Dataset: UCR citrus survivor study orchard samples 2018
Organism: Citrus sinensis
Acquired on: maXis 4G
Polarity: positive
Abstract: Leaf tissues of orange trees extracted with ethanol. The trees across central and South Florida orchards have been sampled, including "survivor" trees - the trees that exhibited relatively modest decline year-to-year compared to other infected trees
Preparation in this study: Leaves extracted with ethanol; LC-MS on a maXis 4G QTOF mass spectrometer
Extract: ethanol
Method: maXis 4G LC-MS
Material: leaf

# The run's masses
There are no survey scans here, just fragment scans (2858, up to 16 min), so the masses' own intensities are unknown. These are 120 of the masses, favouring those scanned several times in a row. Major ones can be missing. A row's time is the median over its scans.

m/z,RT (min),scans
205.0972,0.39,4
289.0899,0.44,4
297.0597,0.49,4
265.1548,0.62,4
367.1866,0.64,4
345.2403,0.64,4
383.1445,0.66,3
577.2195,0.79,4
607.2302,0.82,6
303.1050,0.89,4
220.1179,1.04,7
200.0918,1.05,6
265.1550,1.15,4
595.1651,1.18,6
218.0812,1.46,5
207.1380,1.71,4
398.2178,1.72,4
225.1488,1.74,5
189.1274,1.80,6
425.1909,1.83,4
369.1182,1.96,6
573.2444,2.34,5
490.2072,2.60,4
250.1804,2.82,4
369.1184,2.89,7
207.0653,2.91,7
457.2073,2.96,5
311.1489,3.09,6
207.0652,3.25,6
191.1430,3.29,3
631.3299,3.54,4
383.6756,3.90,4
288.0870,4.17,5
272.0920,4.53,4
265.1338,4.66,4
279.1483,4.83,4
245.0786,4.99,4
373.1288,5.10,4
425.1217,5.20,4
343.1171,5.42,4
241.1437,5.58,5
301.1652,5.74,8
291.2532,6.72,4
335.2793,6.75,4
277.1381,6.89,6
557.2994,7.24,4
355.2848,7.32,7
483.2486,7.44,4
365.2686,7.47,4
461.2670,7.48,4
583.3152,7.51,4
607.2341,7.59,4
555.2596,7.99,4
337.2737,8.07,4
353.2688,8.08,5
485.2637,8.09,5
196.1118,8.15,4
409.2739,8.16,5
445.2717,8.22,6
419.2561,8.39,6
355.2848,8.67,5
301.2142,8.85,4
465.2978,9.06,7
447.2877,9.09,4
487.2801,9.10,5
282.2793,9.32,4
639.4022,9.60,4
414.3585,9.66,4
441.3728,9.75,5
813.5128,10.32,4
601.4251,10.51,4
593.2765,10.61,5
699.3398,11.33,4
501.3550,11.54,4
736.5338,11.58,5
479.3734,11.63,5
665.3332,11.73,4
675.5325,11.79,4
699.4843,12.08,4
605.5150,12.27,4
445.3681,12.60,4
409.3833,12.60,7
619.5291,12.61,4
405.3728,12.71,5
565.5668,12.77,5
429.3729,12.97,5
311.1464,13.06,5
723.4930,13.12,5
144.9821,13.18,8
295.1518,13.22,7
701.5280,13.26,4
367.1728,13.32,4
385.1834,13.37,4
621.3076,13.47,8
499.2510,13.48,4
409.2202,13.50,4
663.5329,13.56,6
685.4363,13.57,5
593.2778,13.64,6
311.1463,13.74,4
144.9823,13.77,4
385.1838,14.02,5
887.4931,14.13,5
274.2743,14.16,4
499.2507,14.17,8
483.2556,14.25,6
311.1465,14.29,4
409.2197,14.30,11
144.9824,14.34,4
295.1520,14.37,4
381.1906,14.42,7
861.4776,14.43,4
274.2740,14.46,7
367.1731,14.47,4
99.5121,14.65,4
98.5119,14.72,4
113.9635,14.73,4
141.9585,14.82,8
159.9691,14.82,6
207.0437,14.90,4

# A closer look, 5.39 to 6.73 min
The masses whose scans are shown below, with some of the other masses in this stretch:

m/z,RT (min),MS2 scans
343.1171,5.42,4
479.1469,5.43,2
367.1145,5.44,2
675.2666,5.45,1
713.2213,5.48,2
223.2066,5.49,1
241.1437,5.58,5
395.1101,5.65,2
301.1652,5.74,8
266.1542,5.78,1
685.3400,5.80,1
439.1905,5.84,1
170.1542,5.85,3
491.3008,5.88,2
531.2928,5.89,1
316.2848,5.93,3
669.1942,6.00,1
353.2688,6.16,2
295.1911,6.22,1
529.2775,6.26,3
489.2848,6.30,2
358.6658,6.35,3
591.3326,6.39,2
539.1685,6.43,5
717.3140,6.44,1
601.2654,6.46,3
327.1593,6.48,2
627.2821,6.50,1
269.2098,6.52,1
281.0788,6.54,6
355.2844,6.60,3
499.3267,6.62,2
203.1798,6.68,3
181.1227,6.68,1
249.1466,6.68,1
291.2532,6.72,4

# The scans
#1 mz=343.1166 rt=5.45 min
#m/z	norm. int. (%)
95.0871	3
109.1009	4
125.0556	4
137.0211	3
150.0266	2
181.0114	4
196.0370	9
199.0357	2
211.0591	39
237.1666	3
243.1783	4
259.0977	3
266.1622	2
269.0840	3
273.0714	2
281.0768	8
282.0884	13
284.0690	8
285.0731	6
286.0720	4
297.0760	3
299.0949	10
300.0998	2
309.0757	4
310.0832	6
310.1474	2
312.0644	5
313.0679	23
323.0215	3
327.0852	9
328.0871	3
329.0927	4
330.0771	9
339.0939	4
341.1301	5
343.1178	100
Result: Ion formula probably C19H19O6+.

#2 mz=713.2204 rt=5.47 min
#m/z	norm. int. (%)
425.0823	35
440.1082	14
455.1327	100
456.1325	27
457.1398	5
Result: No confident match or formula.

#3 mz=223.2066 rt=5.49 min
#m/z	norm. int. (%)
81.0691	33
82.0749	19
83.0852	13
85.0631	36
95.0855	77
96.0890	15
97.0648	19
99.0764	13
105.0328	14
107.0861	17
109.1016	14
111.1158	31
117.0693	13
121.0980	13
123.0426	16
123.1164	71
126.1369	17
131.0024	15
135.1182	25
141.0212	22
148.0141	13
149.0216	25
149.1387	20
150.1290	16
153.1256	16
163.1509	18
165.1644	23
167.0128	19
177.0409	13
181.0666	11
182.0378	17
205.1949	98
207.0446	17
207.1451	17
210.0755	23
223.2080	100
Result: Neutral losses: H2O to 205.1949. Low-mass fragments fit 123.1164 C9H15+, 109.1016 C8H13+, 107.0861 C8H11+, 97.0648 C6H9O+, 95.0855 C7H11+, 83.0852 C6H11+.

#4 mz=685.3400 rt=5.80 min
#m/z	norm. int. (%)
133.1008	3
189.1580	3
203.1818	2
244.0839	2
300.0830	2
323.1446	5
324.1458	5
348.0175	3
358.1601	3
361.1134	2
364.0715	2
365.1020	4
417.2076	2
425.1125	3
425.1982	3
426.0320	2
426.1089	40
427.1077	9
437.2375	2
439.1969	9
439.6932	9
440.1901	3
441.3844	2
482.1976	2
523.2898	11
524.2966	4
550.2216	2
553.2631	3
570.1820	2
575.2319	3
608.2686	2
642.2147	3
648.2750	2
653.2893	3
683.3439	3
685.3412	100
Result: Ion formula probably C32H54NaO14+. This scan alone may not settle the call.

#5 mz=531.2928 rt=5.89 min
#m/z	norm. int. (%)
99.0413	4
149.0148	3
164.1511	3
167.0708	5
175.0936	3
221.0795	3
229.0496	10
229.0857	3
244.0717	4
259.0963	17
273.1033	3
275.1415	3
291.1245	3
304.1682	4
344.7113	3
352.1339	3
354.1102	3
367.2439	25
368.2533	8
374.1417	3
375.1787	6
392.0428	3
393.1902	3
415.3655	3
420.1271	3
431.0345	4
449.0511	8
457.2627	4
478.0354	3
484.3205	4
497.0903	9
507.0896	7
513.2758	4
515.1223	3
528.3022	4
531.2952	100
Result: Ion formula probably C28H44NaO8+.

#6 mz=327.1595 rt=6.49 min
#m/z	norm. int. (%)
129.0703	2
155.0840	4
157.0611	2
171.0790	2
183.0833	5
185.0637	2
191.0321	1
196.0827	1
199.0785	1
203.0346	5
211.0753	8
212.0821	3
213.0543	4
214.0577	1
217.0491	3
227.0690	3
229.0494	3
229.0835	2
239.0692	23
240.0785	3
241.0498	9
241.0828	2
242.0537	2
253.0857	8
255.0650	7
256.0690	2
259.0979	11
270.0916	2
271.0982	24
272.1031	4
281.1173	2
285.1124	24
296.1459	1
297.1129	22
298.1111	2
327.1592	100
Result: Ion C20H23O4+, likely [M+H]+ of C20H22O4; structure open. (p = 0.98).
Candidates for C20H22O4 [M+H]+, with the chance of each: Dentatin, C=CC(C)(C)c1c2c(c(OC)c3ccc(=O)oc13)C=CC(C)(C)O2, p=29%; C=CC(C)(C)c1c(OC)c2c(c3ccc(=O)oc13)OC(C)(C)C=C2, p=17%; something else, p=54%
Peak formulas, by exact mass: 129.0703: C10H9+; 203.0346: C11H7O4+; 211.0753: C14H11O2+; 212.0821: C14H12O2+•; 213.0543: C13H9O3+; 217.0491: C12H9O4+; 229.0494: C13H9O4+ (loss of C7H14); 239.0692: C15H11O3+ (loss of C5H12O); 240.0785: C15H12O3+•; 241.0498: C14H9O4+ (loss of C6H14); 253.0857: C16H13O3+ (loss of C4H10O); 255.0650: C15H11O4+ (loss of C5H12); 281.1173: C18H17O3+ (loss of C2H6O); 285.1124: C17H17O4+ (loss of C3H6); 297.1129: C18H17O4+ (loss of C2H6); 327.1592: C20H23O4+ precursor

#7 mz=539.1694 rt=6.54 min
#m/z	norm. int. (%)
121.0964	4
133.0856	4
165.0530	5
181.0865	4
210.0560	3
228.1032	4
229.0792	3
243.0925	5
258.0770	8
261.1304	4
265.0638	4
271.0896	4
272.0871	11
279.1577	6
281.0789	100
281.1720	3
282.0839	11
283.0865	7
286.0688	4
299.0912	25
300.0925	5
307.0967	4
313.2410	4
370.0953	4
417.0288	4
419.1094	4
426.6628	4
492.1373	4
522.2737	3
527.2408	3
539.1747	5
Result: The ion is C30H28NaO8+. This scan alone may not settle the call. (p = 0.94).
Peak formulas, by exact mass: 165.0530: C7H10NaO3+; 181.0865: C10H13O3+; 281.0789: C15H14NaO4+; 299.0912: C17H15O5+

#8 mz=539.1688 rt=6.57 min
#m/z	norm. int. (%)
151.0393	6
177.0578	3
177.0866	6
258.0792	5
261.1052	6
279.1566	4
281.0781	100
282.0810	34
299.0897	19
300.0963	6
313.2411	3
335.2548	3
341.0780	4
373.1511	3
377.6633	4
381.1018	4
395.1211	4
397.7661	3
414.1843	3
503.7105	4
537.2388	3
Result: The ion is C30H28NaO8+. This scan alone may not settle the call. (p = 0.94).
Peak formulas, by exact mass: 151.0393: C8H7O3+; 281.0781: C15H14NaO4+; 299.0897: C15H16NaO5+; 341.0780: C20H14NaO4+

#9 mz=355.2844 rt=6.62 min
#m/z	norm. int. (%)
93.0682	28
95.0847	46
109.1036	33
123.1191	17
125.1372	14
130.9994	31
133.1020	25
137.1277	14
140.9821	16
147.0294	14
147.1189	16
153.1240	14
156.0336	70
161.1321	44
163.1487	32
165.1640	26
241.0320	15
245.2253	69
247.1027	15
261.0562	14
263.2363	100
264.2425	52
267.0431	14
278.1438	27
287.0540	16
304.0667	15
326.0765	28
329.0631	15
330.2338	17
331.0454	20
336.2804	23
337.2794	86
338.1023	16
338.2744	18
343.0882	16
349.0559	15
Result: Likely the lipid MG 18:2 (C21H38O4, [M+H]+). Much of the strong signal is not assigned to this ion.

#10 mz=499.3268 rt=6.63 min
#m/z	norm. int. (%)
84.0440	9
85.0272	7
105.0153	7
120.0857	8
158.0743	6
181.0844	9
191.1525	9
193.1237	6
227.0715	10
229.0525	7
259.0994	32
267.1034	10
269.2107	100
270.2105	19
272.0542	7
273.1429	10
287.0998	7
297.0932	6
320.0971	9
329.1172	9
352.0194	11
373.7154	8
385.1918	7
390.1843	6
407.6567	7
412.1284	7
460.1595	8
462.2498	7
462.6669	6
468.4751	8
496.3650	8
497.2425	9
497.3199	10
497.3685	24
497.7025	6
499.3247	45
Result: Ion formula probably C27H47O8+. This scan alone may not settle the call.

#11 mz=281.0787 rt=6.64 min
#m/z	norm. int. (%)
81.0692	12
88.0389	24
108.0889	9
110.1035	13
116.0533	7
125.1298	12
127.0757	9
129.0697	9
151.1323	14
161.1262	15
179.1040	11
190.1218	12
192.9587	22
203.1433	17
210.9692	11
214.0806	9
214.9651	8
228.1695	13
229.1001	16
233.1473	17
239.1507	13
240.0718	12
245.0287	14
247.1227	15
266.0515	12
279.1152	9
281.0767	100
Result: Ion formula probably C15H14NaO4+. This scan alone may not settle the call. Much of the strong signal is not assigned to this ion.

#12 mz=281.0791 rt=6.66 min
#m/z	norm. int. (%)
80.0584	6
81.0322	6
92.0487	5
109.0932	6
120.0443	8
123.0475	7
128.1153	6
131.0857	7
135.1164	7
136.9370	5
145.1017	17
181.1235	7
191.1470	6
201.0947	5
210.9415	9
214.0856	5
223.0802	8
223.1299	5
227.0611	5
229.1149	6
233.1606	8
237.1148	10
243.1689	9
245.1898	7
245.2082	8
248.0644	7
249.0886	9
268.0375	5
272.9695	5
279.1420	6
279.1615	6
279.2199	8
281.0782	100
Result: Ion formula probably C15H14NaO4+. This scan alone may not settle the call.

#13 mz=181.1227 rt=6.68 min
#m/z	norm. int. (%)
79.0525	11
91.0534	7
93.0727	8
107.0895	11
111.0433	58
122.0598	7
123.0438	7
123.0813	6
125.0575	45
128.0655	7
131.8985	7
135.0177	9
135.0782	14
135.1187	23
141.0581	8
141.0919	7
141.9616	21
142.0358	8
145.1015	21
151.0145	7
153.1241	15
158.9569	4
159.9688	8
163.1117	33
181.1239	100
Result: Neutral losses: H2O to 163.1117, 2 H2O to 145.1015. Low-mass fragments fit 163.1117 C11H15O+, 123.0438 C7H7O2+, 122.0598 C7H8NO+.

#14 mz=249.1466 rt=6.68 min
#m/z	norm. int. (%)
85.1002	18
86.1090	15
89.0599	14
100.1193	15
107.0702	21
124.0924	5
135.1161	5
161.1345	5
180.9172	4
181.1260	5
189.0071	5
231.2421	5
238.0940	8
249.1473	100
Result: Low-mass fragments fit 135.1161 C10H15+, 107.0702 C4H11O3+, 89.0599 C4H9O2+. Possible markers: 89.0599 (polyethylene glycol unit).

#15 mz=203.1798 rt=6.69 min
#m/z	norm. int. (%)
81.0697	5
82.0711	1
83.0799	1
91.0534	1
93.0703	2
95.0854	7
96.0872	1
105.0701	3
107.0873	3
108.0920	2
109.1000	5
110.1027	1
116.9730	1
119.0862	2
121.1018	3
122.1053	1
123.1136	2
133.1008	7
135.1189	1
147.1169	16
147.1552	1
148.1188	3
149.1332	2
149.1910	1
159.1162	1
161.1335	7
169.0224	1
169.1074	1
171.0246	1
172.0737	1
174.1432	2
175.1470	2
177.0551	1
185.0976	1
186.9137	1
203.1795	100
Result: Ion C15H23+, likely [M+H-H2O]+ of C15H24O; structure open. This scan alone may not settle the call. (p = 0.88).
Peak formulas, by exact mass: 81.0697: C6H9+; 91.0534: C7H7+; 93.0703: C7H9+; 95.0854: C7H11+; 105.0701: C8H9+ (loss of C7H14); 119.0862: C9H11+ (loss of C6H12); 121.1018: C9H13+ (loss of C6H10); 133.1008: C10H13+ (loss of C5H10); 147.1169: C11H15+ (loss of C4H8); 149.1332: C11H17+ (loss of C4H6); 159.1162: C12H15+ (loss of C3H8); 175.1470: C13H19+ (loss of C2H4); 203.1795: C15H23+ precursor

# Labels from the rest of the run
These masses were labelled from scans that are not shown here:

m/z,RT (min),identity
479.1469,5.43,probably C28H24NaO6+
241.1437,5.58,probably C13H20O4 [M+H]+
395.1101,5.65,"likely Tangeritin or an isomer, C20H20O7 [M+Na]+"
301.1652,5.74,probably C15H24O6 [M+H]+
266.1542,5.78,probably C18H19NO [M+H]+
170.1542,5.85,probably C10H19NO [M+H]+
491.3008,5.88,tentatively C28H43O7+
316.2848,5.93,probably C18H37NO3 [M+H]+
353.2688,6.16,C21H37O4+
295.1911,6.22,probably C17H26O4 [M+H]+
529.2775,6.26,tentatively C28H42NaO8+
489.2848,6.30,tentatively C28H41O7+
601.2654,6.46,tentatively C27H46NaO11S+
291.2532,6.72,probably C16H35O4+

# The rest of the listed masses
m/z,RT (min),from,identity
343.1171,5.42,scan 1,tentatively C19H19O6+
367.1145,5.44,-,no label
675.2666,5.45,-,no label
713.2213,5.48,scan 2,no label
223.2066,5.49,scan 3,no label
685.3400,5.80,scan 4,tentatively C32H54NaO14+
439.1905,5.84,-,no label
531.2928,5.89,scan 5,tentatively C28H44NaO8+
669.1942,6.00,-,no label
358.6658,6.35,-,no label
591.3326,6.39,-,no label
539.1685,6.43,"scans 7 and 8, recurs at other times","probably C30H28NaO8+ (perhaps background, or a peak's tail)"
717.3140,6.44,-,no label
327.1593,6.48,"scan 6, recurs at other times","probably C20H22O4 [M+H]+ (perhaps background, or a peak's tail)"
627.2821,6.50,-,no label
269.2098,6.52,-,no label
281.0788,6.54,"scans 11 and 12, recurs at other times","tentatively C15H14NaO4+ (the spectrum may be mixed) (perhaps background, or a peak's tail)"
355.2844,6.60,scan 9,"likely MG 18:2, C21H38O4 [M+H]+ (the spectrum may be mixed)"
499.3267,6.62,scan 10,tentatively C27H47O8+
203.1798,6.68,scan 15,probably C15H24O [M+H-H2O]+
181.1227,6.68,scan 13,no label
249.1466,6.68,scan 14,no label